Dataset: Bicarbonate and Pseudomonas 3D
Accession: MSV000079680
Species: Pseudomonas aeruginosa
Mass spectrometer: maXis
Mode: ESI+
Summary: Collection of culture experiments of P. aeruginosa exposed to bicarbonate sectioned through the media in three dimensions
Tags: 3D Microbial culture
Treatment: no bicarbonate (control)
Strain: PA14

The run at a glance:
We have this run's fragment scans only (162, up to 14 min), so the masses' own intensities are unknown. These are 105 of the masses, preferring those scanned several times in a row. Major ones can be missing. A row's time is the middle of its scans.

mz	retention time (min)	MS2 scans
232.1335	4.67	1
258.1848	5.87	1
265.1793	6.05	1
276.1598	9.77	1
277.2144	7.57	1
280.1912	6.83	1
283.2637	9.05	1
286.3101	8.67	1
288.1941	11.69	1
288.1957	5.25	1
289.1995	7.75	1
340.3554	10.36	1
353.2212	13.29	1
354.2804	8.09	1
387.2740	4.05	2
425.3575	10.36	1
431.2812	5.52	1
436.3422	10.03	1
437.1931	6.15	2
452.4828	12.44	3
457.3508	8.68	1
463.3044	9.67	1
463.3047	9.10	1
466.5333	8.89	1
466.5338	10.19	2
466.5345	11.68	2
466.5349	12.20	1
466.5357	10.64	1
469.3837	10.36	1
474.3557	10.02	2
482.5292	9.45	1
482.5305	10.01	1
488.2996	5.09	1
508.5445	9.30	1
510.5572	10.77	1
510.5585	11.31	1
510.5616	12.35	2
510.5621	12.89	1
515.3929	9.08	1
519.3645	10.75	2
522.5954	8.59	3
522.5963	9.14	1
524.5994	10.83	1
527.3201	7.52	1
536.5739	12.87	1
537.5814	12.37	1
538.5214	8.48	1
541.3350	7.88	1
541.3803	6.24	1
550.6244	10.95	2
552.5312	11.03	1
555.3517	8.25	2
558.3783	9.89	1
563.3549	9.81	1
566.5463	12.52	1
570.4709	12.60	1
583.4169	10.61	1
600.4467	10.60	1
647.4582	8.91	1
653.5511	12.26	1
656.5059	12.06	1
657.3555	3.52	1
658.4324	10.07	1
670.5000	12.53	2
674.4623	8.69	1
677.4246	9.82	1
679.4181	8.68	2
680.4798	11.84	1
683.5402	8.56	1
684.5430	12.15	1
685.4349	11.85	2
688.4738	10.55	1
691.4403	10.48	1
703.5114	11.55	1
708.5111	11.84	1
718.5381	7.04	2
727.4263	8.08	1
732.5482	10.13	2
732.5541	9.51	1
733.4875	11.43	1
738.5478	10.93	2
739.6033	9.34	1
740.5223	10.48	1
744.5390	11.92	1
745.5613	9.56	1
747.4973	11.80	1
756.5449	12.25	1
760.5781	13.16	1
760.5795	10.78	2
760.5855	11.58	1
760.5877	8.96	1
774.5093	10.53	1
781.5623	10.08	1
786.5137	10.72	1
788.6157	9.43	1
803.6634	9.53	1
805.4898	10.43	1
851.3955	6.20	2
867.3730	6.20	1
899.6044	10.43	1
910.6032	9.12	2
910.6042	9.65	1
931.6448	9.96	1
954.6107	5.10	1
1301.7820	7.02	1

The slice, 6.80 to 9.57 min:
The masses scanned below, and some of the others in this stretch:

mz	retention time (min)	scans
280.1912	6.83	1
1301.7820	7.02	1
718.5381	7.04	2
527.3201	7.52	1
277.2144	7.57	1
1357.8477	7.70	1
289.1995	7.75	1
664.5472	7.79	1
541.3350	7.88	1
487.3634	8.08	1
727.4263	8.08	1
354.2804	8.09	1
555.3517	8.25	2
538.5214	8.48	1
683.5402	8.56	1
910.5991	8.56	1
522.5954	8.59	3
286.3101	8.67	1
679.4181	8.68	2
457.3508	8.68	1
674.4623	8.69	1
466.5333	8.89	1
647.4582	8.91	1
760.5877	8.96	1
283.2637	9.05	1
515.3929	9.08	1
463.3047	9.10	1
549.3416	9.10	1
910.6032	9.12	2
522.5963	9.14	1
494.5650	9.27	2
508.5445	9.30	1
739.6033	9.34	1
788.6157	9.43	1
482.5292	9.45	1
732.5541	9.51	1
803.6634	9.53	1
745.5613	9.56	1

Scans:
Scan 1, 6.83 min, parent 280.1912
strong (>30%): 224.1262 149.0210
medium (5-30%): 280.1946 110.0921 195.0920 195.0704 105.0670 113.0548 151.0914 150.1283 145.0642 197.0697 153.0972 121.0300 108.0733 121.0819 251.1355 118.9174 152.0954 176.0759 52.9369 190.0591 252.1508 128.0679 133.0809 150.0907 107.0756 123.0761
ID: Likely formula C16H25NO3 ([M+H]+, ion C16H26NO3+). Much of the strong signal is not assigned to this ion.

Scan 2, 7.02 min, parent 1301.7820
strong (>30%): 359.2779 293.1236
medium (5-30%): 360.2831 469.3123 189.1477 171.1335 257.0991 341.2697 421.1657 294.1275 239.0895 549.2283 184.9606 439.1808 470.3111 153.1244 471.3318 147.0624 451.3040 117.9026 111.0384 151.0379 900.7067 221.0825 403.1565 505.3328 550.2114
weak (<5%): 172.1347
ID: Likely formula C64H116O26 ([M+H]+, ion C64H117O26+). Estimated probability 0.76.
Peak assignments: 471.3318 = C26H47O7+ | 451.3040 = C26H43O6+ | 439.1808 = C18H31O12+ | 421.1657 = C25H25O6+ | 359.2779 = C20H39O5+ | 341.2697 = C20H37O4+ | 293.1236 = C12H21O8+ | 239.0895 = C12H15O5+ | 189.1477 = C10H21O3+ | 151.0379 = C8H7O3+

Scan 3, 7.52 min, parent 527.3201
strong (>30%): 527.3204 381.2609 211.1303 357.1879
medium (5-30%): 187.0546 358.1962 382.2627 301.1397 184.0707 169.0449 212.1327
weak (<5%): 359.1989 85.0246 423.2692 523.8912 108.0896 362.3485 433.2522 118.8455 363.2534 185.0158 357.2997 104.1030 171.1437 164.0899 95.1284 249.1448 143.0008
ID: [M+Na]+ of C26H48O9; probably Rha-C10-C10, CCCCCCCC(CC(=O)O)OC(=O)CC(CCCCCCC)OC1OC(C)C(O)C(O)C1O or a near isomer. Estimated probability 0.79. Class: Fatty Acyls.
Peak assignments: 527.3204 = C26H48NaO9+ (precursor) | 423.2692 = C22H40NaO6+ | 381.2609 = C20H38NaO5+ | 211.1303 = C10H20NaO3+

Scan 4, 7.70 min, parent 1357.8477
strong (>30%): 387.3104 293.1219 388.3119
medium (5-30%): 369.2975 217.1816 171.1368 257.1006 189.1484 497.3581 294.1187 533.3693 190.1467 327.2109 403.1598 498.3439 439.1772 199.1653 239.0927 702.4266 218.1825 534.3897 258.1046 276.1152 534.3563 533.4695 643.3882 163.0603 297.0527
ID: Ion formula probably C68H125O26+. This scan alone may not settle the call. Estimated probability 0.74.
Peak assignments: 497.3581 = C32H49O4+ | 403.1598 = C18H27O10+ | 387.3104 = C22H43O5+ | 369.2975 = C22H41O4+ | 327.2109 = C25H27+ | 293.1219 = C12H21O8+ | 257.1006 = C12H17O6+ | 239.0927 = C12H15O5+ | 189.1484 = C10H21O3+ | 171.1368 = C10H19O2+ | 163.0603 = C6H11O5+
Candidates for C34H62O13 [2M+H]+, with the chance of each: CCCCCCCCCC(CC(=O)OC(CCCCCCC)CC(=O)O)OC1OC(C)C(O)C(O)C1OC1OC(C)C(O)C(O)C1O, p=0.06 | CCCCCCCCCC(CC(=O)O)OC(=O)CC(CCCCCCC)OC1OC(C)C(O)C(O)C1OC1OC(C)C(O)C(O)C1O, p=0.04 | not listed, p=0.90

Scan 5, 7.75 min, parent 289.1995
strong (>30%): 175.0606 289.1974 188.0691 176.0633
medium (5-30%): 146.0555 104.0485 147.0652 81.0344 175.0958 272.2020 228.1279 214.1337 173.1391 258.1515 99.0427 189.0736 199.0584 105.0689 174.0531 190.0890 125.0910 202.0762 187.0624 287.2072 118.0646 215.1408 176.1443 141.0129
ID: Fragments with one fitting formula: 118.0646 C8H8N+, 81.0344 C5H5O+.

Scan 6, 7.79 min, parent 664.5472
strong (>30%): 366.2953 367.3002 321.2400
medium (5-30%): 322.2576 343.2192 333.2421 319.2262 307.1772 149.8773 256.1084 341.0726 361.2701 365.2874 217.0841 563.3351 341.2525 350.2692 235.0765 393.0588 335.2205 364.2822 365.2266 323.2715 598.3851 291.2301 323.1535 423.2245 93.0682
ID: Ion formula probably C40H74NO6+. This scan alone may not settle the call.

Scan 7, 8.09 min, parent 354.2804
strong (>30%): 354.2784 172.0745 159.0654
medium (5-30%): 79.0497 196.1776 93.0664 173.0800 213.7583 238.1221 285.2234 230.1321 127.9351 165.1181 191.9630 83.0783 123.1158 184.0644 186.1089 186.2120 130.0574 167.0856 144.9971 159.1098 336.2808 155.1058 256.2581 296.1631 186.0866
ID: Ion formula probably C24H36NO+. This scan alone may not settle the call. Much of the strong signal is not assigned to this ion.

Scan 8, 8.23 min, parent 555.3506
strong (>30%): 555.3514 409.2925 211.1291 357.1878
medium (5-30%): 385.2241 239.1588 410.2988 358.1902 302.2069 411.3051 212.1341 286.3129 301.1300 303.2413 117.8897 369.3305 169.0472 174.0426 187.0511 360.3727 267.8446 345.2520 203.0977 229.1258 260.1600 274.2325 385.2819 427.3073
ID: Ion formula probably C28H52NaO9+. Estimated probability 0.63. Class: Fatty Acyls.
Peak assignments: 555.3514 = C28H52NaO9+ (precursor) | 427.3073 = C24H43O6+ | 411.3051 = C22H44NaO5+ | 409.2925 = C22H42NaO5+ | 385.2241 = C20H33O7+ | 301.1300 = C14H21O7+ | 211.1291 = C10H20NaO3+ | 169.0472 = C6H10NaO4+

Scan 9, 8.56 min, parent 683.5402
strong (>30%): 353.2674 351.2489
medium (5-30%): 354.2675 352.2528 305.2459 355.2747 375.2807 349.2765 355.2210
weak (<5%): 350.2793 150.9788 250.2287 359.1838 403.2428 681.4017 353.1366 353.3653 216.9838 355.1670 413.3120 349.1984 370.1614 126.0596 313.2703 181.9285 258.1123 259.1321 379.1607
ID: Ion formula probably C38H76NaO8+. This scan alone may not settle the call. Estimated probability 0.86.
Peak assignments: 351.2489 = C19H36NaO4+

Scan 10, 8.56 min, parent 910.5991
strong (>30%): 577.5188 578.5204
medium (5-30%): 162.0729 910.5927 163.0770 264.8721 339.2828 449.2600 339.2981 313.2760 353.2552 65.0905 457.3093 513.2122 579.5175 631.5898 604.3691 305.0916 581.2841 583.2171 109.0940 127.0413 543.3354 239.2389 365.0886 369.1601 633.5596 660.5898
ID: Ion formula probably C46H89NO14P+. Estimated probability 0.58.
Peak assignments: 910.5927 = C46H89NO14P+ (precursor) | 660.5898 = C42H78NO4+ | 604.3691 = C30H54NO11+ | 577.5188 = C37H69O4+ | 513.2122 = C21H38O12P+ | 369.1601 = C22H26O3P+ | 305.0916 = C16H18O4P+

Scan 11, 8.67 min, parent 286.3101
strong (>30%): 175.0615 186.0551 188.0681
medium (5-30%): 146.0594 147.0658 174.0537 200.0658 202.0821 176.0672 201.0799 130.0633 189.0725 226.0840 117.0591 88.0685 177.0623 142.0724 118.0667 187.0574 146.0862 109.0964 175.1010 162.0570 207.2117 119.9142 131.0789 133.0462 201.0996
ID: Ion formula probably C18H40NO+. Much of the strong signal is not assigned to this ion.

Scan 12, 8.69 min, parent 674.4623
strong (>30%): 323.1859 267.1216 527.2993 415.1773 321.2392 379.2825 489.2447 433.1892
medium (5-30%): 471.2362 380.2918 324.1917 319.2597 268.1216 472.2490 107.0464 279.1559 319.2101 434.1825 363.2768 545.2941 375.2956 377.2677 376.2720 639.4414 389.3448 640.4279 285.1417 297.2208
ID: Likely CC(C)(C)c1cc(CCC(=O)OCC(CO)(CO)COC(=O)CCc2cc(C(C)(C)C)c(O)c(C(C)(C)C)c2)cc(C(C)(C)C)c1O (C39H60O8, [M+NH4]+). This scan alone may not settle the call. Estimated probability 0.73.
Peak assignments: 489.2447 = C27H37O8+ | 434.1825 = C22H28NO8+ | 379.2825 = C23H39O4+ | 377.2677 = C23H37O4+ | 363.2768 = C22H37NO3+• | 323.1859 = C18H27O5+ | 319.2101 = C16H31O6+ | 297.2208 = C21H29O+ | 267.1216 = C14H19O5+
Candidates for C39H60O8 [M+NH4]+, with the chance of each: CC(C)(C)c1cc(CCC(=O)OCC(CO)(CO)COC(=O)CCc2cc(C(C)(C)C)c(O)c(C(C)(C)C)c2)cc(C(C)(C)C)c1O, p=0.73 | not listed, p=0.27

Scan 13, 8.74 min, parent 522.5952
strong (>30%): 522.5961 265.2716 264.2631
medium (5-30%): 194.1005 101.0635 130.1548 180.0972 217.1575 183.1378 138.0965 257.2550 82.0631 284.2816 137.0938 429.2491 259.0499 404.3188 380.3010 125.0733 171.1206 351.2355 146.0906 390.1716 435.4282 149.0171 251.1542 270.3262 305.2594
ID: Ion formula probably C36H76N+. This scan alone may not settle the call.

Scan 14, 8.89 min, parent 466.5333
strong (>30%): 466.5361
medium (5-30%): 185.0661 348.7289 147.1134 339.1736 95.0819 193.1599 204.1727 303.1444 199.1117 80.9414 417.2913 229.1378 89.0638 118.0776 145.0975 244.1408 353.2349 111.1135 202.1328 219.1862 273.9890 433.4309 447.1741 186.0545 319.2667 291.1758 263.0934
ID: Ion formula probably C32H68N+. This scan alone may not settle the call. Much of the strong signal is not assigned to this ion.

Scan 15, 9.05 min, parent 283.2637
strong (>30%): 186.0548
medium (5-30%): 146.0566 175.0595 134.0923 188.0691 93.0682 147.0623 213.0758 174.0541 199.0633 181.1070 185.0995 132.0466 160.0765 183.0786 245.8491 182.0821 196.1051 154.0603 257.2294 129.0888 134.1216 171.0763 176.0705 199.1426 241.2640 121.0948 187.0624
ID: Ion formula probably C18H35O2+. Much of the strong signal is not assigned to this ion.

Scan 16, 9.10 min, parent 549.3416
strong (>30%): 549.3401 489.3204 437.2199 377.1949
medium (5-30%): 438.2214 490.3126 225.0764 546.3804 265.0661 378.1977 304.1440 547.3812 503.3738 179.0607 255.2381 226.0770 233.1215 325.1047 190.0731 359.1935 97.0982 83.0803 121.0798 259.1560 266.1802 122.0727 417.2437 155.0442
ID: Ion formula probably C29H50NaO8+. This scan alone may not settle the call.

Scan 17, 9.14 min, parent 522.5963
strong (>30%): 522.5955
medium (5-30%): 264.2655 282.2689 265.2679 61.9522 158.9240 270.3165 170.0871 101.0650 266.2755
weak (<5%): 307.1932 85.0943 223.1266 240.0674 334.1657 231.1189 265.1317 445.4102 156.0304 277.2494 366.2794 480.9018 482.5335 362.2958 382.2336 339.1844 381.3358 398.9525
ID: Ion formula probably C36H76N+.

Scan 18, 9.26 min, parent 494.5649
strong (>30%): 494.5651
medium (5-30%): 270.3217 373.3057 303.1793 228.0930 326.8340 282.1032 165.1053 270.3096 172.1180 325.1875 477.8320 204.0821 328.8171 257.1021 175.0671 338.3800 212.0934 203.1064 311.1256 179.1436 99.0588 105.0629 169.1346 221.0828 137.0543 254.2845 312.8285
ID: Ion formula probably C34H72N+. This scan alone may not settle the call.

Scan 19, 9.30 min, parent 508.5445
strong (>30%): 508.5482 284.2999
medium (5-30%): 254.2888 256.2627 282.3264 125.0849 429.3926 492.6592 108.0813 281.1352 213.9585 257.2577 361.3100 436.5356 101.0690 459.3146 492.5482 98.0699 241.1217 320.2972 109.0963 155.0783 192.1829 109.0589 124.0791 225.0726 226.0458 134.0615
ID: Ion formula probably C34H70NO+. This scan alone may not settle the call. Much of the strong signal is not assigned to this ion.

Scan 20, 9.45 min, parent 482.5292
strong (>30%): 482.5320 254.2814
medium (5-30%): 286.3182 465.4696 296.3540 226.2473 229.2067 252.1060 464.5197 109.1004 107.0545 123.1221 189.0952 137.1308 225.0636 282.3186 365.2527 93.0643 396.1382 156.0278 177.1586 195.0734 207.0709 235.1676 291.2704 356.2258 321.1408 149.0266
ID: Ion formula probably C32H68NO+. This scan alone may not settle the call. Much of the strong signal is not assigned to this ion.

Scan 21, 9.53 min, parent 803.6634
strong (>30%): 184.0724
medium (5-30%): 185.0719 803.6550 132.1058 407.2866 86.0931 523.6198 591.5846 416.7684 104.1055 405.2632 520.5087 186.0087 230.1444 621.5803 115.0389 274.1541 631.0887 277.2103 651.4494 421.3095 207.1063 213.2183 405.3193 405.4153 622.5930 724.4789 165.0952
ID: Ion formula probably C45H92N2O7P+.
Peak assignments: 803.6550 = C45H92N2O7P+ (precursor) | 622.5930 = C43H76NO+ | 520.5087 = C34H66NO2+ | 277.2103 = C13H29N2O4+ | 274.1541 = C13H25NO3P+ | 184.0724 = C5H15NO4P+ | 115.0389 = C5H7O3+

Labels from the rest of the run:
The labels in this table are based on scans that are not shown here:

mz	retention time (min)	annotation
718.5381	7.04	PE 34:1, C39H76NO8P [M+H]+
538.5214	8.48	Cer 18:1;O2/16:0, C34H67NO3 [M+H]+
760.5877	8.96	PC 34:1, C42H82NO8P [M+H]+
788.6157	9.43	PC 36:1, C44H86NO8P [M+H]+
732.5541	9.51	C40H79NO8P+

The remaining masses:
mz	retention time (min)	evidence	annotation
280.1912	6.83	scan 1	probably C16H25NO3 [M+H]+ (the spectrum may be mixed)
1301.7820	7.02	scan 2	probably C64H116O26 [M+H]+
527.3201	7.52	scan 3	likely Rha-C10-C10 or an isomer, C26H48O9 [M+Na]+
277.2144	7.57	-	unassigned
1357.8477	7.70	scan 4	tentatively C68H125O26+
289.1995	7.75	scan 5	unassigned
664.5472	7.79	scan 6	tentatively C40H74NO6+
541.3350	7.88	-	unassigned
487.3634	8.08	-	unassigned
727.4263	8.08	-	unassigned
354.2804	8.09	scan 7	tentatively C24H36NO+ (the spectrum may be mixed)
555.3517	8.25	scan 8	tentatively C28H52NaO9+
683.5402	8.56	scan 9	tentatively C38H76NaO8+
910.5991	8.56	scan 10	tentatively C46H89NO14P+
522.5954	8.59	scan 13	tentatively C36H76N+
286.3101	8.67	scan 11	tentatively C18H40NO+ (the spectrum may be mixed)
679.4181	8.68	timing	probably [M+Na]+ of the molecule that gives 674.4623 (C39H60O8), usually a lab contaminant
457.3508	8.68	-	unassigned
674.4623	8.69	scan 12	likely CC(C)(C)c1cc(CCC(=O)OCC(CO)(CO)COC(=O)CCc2cc(C(C)(C)C)c(O)c(C(C)(C)C)c2)cc(C(C)(C)C)c1O, C39H60O8 [M+NH4]+, usually a lab contaminant
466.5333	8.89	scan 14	tentatively C32H68N+ (the spectrum may be mixed)
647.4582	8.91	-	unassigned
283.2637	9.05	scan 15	tentatively C18H35O2+ (the spectrum may be mixed)
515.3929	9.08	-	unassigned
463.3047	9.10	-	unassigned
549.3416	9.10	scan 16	tentatively C29H50NaO8+
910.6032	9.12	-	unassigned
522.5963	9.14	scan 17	tentatively C36H76N+
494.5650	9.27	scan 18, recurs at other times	tentatively C34H72N+ (perhaps background, or a peak's tail)
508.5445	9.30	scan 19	tentatively C34H70NO+ (the spectrum may be mixed)
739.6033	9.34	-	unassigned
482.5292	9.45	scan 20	tentatively C32H68NO+ (the spectrum may be mixed)
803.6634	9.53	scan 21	tentatively C45H92N2O7P+
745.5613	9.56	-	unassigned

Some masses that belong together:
- At 8.69 min, 2 masses probably come from one molecule, likely CC(C)(C)c1cc(CCC(=O)OCC(CO)(CO)COC(=O)CCc2cc(C(C)(C)C)c(O)c(C(C)(C)C)c2)cc(C(C)(C)C)c1O (C39H60O8), usually a lab contaminant: 674.4623 [M+NH4]+ and 679.4181 [M+Na]+.